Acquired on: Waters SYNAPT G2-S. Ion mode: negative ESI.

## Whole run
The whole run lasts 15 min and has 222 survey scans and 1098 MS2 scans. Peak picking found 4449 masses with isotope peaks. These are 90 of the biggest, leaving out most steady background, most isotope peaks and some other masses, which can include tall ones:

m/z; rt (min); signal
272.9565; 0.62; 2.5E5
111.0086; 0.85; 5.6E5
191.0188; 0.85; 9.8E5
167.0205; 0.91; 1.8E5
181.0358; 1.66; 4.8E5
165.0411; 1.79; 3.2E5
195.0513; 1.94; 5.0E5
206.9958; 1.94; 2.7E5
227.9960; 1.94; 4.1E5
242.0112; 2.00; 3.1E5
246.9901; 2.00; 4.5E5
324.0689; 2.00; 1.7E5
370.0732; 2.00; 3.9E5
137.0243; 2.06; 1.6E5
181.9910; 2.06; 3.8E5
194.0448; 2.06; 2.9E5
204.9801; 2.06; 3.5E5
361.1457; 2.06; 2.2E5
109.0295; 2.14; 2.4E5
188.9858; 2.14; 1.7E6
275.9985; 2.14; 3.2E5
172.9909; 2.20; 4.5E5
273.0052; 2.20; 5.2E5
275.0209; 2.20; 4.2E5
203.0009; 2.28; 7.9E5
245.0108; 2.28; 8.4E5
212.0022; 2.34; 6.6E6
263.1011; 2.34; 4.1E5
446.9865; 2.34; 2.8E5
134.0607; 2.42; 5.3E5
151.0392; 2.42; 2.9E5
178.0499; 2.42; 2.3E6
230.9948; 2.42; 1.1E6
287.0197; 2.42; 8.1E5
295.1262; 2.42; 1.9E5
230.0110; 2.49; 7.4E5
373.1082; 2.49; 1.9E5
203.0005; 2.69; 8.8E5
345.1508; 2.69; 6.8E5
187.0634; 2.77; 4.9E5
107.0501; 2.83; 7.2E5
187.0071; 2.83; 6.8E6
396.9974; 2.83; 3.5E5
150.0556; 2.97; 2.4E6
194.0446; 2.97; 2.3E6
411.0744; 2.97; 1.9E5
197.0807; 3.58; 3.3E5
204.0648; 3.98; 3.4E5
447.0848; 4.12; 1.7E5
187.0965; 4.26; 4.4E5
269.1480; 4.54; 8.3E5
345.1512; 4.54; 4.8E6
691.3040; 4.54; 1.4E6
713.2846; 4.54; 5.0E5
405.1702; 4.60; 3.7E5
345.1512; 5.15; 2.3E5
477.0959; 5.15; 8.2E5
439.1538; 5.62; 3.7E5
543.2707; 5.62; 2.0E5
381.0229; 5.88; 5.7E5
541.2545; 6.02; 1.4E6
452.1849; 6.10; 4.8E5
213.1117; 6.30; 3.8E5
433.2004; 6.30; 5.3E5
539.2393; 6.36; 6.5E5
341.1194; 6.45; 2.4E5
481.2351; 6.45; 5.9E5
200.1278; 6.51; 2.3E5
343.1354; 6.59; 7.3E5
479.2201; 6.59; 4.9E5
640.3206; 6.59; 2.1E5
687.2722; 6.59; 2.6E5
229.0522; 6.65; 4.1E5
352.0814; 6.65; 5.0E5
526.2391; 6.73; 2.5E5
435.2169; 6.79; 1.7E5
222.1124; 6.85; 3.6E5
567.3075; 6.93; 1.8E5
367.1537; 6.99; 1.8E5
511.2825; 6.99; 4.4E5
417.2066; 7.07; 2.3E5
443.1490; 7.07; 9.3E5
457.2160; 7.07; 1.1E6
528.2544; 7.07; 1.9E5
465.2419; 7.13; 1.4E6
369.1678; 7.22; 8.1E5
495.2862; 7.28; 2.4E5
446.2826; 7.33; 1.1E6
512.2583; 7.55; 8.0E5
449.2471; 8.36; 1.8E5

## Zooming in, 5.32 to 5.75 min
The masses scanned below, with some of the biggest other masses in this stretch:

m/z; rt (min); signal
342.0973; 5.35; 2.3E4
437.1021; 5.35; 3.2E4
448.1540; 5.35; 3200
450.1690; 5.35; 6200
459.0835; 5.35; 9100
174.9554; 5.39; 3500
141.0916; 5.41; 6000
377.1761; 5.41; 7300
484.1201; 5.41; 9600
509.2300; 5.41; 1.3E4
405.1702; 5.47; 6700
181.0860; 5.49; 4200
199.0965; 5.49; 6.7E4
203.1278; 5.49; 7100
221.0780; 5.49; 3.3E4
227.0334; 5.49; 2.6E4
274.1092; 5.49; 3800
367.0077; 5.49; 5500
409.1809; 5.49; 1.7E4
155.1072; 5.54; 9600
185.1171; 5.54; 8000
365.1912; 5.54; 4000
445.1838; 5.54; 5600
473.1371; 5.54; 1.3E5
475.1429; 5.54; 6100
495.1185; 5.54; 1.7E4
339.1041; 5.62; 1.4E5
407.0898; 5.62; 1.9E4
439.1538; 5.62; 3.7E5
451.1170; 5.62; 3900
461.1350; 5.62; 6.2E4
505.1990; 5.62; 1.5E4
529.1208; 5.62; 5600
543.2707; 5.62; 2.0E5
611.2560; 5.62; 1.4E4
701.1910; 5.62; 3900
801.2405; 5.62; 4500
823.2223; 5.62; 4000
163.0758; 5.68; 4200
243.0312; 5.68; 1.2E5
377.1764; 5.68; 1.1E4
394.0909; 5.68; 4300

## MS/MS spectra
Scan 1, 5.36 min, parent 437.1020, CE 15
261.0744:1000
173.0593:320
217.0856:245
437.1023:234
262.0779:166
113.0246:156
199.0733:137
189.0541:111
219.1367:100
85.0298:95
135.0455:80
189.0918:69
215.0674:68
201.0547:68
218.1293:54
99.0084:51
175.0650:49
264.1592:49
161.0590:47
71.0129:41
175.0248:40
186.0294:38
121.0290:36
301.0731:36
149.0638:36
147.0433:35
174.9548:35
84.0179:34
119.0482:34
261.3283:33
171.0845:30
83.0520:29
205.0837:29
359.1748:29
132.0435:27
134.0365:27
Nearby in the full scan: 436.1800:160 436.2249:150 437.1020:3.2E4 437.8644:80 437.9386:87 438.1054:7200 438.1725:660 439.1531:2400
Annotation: Formula: undetermined. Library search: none.

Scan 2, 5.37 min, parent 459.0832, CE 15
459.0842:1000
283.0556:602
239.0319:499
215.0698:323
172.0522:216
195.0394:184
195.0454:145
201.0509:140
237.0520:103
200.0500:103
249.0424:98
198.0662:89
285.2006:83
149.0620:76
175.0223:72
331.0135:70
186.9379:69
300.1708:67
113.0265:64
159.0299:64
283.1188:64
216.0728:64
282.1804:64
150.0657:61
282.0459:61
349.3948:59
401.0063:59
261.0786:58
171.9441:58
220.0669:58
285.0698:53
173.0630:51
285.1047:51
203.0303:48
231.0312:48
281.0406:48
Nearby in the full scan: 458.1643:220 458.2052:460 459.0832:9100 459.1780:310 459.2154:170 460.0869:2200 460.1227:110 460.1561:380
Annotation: Candidate ion formulas, none certain: C24H15N2O8- 0.11. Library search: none.

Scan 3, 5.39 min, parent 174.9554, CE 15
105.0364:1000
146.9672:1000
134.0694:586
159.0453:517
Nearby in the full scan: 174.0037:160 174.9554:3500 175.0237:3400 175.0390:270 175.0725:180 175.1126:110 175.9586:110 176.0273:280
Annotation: Composition CH5O6P2-; not identified further. A better scan would help confirm this. Some main peaks are unassigned, so the spectrum may be mixed. The spectrum may be mixed.

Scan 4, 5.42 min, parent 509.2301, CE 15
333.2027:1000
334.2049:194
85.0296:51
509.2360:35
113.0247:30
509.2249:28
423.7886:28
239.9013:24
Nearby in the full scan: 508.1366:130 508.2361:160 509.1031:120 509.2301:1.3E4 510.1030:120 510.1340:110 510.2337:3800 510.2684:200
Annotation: Candidate ion formulas, none certain: C28H33N2O7- 0.08. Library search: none.

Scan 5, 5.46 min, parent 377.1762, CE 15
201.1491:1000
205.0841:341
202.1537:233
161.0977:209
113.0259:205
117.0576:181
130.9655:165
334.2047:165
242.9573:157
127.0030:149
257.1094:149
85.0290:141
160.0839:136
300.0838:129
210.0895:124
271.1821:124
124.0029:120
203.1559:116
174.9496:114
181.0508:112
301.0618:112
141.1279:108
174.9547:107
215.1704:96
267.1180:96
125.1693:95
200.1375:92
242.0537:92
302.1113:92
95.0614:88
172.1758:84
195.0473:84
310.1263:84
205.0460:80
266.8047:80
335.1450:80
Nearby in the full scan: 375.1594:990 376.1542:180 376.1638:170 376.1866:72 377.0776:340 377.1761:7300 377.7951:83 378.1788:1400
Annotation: Formula: undetermined. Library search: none.

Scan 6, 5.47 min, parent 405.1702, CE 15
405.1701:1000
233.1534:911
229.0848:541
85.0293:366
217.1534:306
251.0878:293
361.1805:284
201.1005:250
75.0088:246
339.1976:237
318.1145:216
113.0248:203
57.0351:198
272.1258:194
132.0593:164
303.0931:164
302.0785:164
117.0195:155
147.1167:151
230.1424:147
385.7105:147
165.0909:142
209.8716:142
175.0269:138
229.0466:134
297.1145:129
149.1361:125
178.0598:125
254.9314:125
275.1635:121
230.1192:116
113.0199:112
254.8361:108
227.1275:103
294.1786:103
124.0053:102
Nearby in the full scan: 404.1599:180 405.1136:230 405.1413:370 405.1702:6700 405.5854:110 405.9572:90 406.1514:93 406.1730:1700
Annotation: Neutral losses: CO2 to 361.1805. Formula: undetermined. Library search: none.

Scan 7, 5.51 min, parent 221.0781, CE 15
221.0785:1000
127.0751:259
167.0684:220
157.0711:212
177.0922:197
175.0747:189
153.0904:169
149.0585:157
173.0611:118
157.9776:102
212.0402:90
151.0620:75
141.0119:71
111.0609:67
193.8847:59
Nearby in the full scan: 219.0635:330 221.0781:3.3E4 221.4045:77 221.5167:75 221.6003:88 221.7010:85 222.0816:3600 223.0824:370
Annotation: Composition C10H14NaO4-; not identified further. This ion alone may not settle the call.

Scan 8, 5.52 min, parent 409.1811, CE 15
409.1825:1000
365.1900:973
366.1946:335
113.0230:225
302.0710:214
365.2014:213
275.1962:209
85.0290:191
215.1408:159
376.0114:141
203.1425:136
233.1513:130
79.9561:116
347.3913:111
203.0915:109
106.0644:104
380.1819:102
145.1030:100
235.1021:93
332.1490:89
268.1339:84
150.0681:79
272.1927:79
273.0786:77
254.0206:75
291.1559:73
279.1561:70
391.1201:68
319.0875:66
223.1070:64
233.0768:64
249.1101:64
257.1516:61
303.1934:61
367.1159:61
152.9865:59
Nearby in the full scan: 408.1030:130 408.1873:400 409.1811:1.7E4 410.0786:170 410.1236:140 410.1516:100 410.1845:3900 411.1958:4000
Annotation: Neutral losses: CO2 to 365.1900, C6H8O6 to 233.1513. Formula: undetermined. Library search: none.

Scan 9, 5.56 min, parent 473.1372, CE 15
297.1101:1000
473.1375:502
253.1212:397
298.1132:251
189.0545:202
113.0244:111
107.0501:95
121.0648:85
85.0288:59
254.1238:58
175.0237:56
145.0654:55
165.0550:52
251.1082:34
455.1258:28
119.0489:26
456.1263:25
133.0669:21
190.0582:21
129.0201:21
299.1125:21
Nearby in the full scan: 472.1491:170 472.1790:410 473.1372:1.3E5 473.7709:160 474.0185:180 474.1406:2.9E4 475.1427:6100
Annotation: Candidate ion formulas, none certain: C19H25N2O12- 0.14; C23H25N2O7S- 0.11. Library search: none.

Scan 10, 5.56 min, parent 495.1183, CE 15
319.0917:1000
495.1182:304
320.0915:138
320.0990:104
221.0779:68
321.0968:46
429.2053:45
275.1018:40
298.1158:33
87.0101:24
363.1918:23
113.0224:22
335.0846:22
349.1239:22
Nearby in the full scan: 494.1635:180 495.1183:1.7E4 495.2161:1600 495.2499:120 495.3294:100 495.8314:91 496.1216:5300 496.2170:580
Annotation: Ion formula probably C22H23O13-. A better scan would help confirm this. Some main peaks are unassigned, so the spectrum may be mixed.

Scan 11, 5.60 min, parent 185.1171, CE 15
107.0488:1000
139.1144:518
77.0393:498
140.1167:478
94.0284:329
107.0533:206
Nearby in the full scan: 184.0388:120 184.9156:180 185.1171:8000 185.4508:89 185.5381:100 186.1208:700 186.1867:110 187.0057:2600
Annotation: Ion formula probably C10H17O3-.

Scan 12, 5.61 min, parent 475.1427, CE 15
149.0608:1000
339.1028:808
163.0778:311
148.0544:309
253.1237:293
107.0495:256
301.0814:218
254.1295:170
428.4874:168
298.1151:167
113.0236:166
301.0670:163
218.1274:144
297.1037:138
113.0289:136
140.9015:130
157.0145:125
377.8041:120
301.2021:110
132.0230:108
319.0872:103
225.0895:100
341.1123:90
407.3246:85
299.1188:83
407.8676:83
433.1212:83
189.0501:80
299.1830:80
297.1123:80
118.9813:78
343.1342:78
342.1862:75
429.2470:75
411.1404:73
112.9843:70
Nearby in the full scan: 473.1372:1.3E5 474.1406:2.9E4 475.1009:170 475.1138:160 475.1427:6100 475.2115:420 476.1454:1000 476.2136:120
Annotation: Ion formula probably C24H25O10-. What was isolated is the M+2 isotope of that ion.

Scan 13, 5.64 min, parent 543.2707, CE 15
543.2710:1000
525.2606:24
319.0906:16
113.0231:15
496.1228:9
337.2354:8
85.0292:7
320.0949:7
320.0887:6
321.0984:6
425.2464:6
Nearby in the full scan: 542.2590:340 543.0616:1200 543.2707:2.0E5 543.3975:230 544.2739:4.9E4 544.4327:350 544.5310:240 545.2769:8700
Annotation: Neutral losses: H2O to 525.2606. Candidate ion formulas, none certain: C21H43N4O10S- 0.18. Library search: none.

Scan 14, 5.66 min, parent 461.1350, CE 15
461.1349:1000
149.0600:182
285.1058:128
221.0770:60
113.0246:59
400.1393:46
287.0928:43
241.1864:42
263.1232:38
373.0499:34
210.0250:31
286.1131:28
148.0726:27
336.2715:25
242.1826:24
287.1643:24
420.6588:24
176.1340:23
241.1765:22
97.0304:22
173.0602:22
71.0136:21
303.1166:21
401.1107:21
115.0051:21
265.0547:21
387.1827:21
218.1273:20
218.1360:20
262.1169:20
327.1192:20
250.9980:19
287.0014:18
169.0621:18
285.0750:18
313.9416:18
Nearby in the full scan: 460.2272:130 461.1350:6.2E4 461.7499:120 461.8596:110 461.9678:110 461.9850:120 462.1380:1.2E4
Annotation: Neutral losses: C6H8O6 to 285.1058. Candidate ion formulas, none certain: C23H26FN2O3S2- 0.43. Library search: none.

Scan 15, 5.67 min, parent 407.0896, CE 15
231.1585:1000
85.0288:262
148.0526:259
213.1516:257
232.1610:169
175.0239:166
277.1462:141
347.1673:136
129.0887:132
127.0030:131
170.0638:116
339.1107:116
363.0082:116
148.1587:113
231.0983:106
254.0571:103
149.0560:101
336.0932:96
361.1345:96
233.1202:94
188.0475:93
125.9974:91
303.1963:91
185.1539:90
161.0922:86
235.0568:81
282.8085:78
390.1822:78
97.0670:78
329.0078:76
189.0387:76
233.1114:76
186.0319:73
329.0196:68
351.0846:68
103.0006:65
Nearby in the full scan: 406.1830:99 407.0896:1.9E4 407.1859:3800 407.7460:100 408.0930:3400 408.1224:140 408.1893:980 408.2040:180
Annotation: Formula: undetermined. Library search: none.

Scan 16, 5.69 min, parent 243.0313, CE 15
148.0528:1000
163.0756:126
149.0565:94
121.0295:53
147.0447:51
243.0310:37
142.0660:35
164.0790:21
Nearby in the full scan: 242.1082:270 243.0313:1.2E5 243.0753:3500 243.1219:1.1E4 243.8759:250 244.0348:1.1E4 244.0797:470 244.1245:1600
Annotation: Likely eugenol sulfate, C=CCc1ccc(OS(=O)(=O)O)c(OC)c1 (C10H12O5S, [M-H]-). Likely class: Organic sulfuric acids and derivatives.
Structure candidates for C10H12O5S [M-H]-, most likely first: eugenol sulfate, C=CCc1ccc(OS(=O)(=O)O)c(OC)c1 (0.72); other (0.28)
Assigned peaks: 243.0310 = precursor; 163.0756 = C10H11O2- (piece *Oc1ccc(CC=C)cc1OC); 147.0447 = C9H7O2- loss of CH4O3S; 121.0295 = C7H5O2-

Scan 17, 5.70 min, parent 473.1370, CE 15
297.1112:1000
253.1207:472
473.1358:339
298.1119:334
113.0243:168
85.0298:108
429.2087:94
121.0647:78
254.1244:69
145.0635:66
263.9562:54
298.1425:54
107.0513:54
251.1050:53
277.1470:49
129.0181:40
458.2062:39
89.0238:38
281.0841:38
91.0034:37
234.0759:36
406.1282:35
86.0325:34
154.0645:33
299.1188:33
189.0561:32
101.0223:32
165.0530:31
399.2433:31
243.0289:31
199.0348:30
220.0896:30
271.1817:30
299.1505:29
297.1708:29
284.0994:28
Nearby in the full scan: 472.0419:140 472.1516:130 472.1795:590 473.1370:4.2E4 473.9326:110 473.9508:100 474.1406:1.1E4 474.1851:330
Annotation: Candidate ion formulas, none certain: C16H30N2O10PS- 0.10. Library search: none.

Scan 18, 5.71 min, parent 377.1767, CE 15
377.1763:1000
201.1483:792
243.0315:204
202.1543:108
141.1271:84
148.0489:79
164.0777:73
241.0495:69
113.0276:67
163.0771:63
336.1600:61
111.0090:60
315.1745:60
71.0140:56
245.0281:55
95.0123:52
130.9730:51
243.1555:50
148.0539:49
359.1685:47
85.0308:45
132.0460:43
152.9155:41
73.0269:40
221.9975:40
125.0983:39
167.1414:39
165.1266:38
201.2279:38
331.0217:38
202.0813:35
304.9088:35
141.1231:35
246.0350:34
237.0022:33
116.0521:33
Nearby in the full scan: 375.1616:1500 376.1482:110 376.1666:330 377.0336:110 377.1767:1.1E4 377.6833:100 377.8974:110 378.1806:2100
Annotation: Formula: undetermined. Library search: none.

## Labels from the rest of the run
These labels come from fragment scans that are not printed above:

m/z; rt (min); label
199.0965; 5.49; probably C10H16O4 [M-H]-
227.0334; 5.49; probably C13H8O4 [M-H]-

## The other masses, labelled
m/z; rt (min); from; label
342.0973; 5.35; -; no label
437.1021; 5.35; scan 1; no label
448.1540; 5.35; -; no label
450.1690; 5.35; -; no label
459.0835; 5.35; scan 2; no label
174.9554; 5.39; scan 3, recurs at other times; probably CH5O6P2- (the spectrum may be mixed) (perhaps background, or a peak's tail)
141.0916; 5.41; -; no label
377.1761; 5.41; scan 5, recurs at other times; no label (perhaps background, or a peak's tail)
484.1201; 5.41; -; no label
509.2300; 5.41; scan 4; no label
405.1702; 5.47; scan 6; no label
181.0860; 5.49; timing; probably [M-H-H2O]- of the molecule that gives 199.0965 (C10H16O4)
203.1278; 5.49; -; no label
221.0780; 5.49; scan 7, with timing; probably [M+Na-2H]- of the molecule that gives 199.0965 (C10H16O4)
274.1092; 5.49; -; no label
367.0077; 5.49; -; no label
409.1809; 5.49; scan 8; no label
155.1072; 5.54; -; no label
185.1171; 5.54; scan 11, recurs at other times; tentatively C10H17O3- (perhaps background, or a peak's tail)
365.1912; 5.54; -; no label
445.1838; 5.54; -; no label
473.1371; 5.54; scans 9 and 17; no label
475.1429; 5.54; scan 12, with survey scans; probably an isotope peak of 473.1371
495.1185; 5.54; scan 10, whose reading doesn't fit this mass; no label
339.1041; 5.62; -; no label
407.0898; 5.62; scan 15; no label
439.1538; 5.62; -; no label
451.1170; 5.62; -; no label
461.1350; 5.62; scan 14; no label
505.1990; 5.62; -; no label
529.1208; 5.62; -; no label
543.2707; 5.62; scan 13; no label
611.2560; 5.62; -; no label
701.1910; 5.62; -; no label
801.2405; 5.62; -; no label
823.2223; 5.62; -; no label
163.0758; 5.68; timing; probably an in-source fragment of the molecule that gives 243.0312 (likely eugenol sulfate)
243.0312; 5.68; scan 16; likely eugenol sulfate, C10H12O5S [M-H]-
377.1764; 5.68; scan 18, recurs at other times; no label (perhaps background, or a peak's tail)
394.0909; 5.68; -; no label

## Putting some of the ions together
- At 5.49 min, 3 masses probably come from one molecule, C10H16O4: 199.0965 [M-H]-, 221.0780 [M+Na-2H]- and 181.0860 [M-H-H2O]-.
- At 5.68 min, 2 masses probably come from one molecule, likely eugenol sulfate (C10H12O5S): 243.0312 [M-H]- and 163.0758 fragment.